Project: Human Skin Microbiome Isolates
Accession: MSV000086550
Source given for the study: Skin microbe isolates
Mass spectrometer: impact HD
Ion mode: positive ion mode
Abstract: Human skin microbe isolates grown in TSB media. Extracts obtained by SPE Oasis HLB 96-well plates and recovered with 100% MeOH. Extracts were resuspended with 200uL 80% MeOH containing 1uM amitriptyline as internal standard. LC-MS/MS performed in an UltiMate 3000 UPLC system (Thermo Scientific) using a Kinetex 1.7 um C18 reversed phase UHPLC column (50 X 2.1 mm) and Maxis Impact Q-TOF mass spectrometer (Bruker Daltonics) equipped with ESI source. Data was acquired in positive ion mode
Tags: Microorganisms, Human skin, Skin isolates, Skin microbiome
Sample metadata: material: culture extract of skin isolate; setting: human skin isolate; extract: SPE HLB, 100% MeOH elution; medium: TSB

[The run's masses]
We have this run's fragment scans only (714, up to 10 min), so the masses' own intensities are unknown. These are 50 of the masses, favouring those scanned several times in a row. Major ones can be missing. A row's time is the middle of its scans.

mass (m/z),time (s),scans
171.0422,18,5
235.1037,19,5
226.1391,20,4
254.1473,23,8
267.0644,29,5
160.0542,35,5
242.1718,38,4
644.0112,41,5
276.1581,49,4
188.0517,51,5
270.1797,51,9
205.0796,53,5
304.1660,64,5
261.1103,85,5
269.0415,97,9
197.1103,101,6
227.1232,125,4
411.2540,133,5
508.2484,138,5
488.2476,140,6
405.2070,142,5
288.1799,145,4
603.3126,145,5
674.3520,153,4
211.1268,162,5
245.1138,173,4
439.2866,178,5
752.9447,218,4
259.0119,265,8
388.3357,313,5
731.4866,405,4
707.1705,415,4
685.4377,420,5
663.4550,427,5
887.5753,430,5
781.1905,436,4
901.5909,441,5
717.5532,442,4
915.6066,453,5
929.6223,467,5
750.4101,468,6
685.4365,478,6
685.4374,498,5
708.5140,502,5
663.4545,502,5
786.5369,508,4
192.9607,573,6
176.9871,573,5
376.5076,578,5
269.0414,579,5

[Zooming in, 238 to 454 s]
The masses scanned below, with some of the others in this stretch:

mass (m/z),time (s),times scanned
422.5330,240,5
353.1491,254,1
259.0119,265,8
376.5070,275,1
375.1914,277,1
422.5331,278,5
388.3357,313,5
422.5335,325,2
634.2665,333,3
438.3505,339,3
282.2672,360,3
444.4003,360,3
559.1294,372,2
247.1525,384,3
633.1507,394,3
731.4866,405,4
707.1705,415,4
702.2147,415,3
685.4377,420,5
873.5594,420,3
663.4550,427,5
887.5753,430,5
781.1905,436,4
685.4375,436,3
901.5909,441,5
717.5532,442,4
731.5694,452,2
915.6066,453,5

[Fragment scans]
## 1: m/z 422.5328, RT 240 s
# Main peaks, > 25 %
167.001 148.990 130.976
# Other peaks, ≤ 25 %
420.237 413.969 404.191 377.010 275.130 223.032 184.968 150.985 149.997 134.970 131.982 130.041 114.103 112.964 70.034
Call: Reads as inorganic or metal-containing ion.

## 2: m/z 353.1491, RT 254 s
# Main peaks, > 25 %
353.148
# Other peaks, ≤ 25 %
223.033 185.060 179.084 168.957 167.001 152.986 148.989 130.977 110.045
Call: Ion formula probably C18H22N2NaO4+. A better scan would help confirm this.

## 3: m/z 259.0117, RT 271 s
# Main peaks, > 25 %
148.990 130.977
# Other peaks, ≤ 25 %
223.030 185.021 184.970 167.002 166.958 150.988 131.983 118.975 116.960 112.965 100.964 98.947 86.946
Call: Reads as inorganic or metal-containing ion. A better scan would help confirm this.

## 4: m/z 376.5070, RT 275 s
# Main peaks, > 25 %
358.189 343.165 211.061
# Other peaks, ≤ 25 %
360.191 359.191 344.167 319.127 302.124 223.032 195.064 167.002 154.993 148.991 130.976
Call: Reads as inorganic or metal-containing ion. A better scan would help confirm this.

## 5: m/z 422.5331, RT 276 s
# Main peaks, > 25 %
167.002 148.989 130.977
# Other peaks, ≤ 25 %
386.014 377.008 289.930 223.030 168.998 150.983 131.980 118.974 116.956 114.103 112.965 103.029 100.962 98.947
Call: Reads as inorganic or metal-containing ion.

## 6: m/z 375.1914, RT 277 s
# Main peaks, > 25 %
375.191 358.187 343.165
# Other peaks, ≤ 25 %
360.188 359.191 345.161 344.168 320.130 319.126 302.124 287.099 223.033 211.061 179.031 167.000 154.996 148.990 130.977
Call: Ion formula probably C20H27N2O5+. Another ion of the same compound would help confirm this.

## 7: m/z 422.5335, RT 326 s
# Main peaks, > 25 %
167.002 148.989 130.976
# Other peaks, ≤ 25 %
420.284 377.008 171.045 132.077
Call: Reads as inorganic or metal-containing ion.

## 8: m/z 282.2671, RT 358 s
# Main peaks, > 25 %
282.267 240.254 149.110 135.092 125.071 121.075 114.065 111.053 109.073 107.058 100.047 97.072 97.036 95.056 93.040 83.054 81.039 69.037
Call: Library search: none. Formula: undetermined.

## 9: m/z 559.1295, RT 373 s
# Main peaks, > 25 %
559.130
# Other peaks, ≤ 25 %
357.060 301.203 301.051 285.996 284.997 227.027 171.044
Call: Ion formula probably C26H25ClN6NaO3S+. A better scan would help confirm this.
Ranked candidates for C26H25ClN6O3S [M+Na]+: N#CCCN(C1CCCC1)S(=O)(=O)c1ccc(Nc2ncc3c(n2)-c2ccc(Cl)cc2NC(=O)C3)cc1 (8%); [C-]#[N+]CCN(C1CCCC1)S(=O)(=O)c1ccc(Nc2ncc3c(n2)-c2ccc(Cl)cc2NC(=O)C3)cc1 (3%); none of these (89%)

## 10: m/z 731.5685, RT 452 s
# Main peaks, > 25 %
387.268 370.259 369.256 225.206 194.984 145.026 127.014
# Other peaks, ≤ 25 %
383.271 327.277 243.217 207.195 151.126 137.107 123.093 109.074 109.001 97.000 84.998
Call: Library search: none. Formula: undetermined. Fragments with one fitting formula: 137.107 C8H13N2+.

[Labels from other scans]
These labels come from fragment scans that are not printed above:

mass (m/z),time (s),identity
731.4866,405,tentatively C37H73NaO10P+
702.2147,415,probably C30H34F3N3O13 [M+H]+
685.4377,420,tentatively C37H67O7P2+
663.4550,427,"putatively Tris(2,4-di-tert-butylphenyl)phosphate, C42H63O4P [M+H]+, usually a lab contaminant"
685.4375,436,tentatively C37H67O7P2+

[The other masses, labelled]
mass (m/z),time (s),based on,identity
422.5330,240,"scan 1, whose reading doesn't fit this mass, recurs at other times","unassigned (perhaps background, or a peak's tail)"
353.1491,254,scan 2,tentatively C18H22N2NaO4+
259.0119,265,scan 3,probably an inorganic or metal-containing ion
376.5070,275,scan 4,probably an inorganic or metal-containing ion
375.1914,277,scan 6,tentatively C20H27N2O5+
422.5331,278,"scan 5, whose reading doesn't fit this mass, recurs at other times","unassigned (perhaps background, or a peak's tail)"
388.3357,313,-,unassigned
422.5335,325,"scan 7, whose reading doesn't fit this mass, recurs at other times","unassigned (perhaps background, or a peak's tail)"
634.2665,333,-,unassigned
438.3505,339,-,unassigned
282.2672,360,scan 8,unassigned
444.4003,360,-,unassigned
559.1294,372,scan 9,tentatively C26H25ClN6NaO3S+
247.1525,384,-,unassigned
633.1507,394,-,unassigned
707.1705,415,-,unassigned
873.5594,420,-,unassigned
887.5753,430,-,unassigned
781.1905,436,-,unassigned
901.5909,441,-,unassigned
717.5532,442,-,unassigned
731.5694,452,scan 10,unassigned
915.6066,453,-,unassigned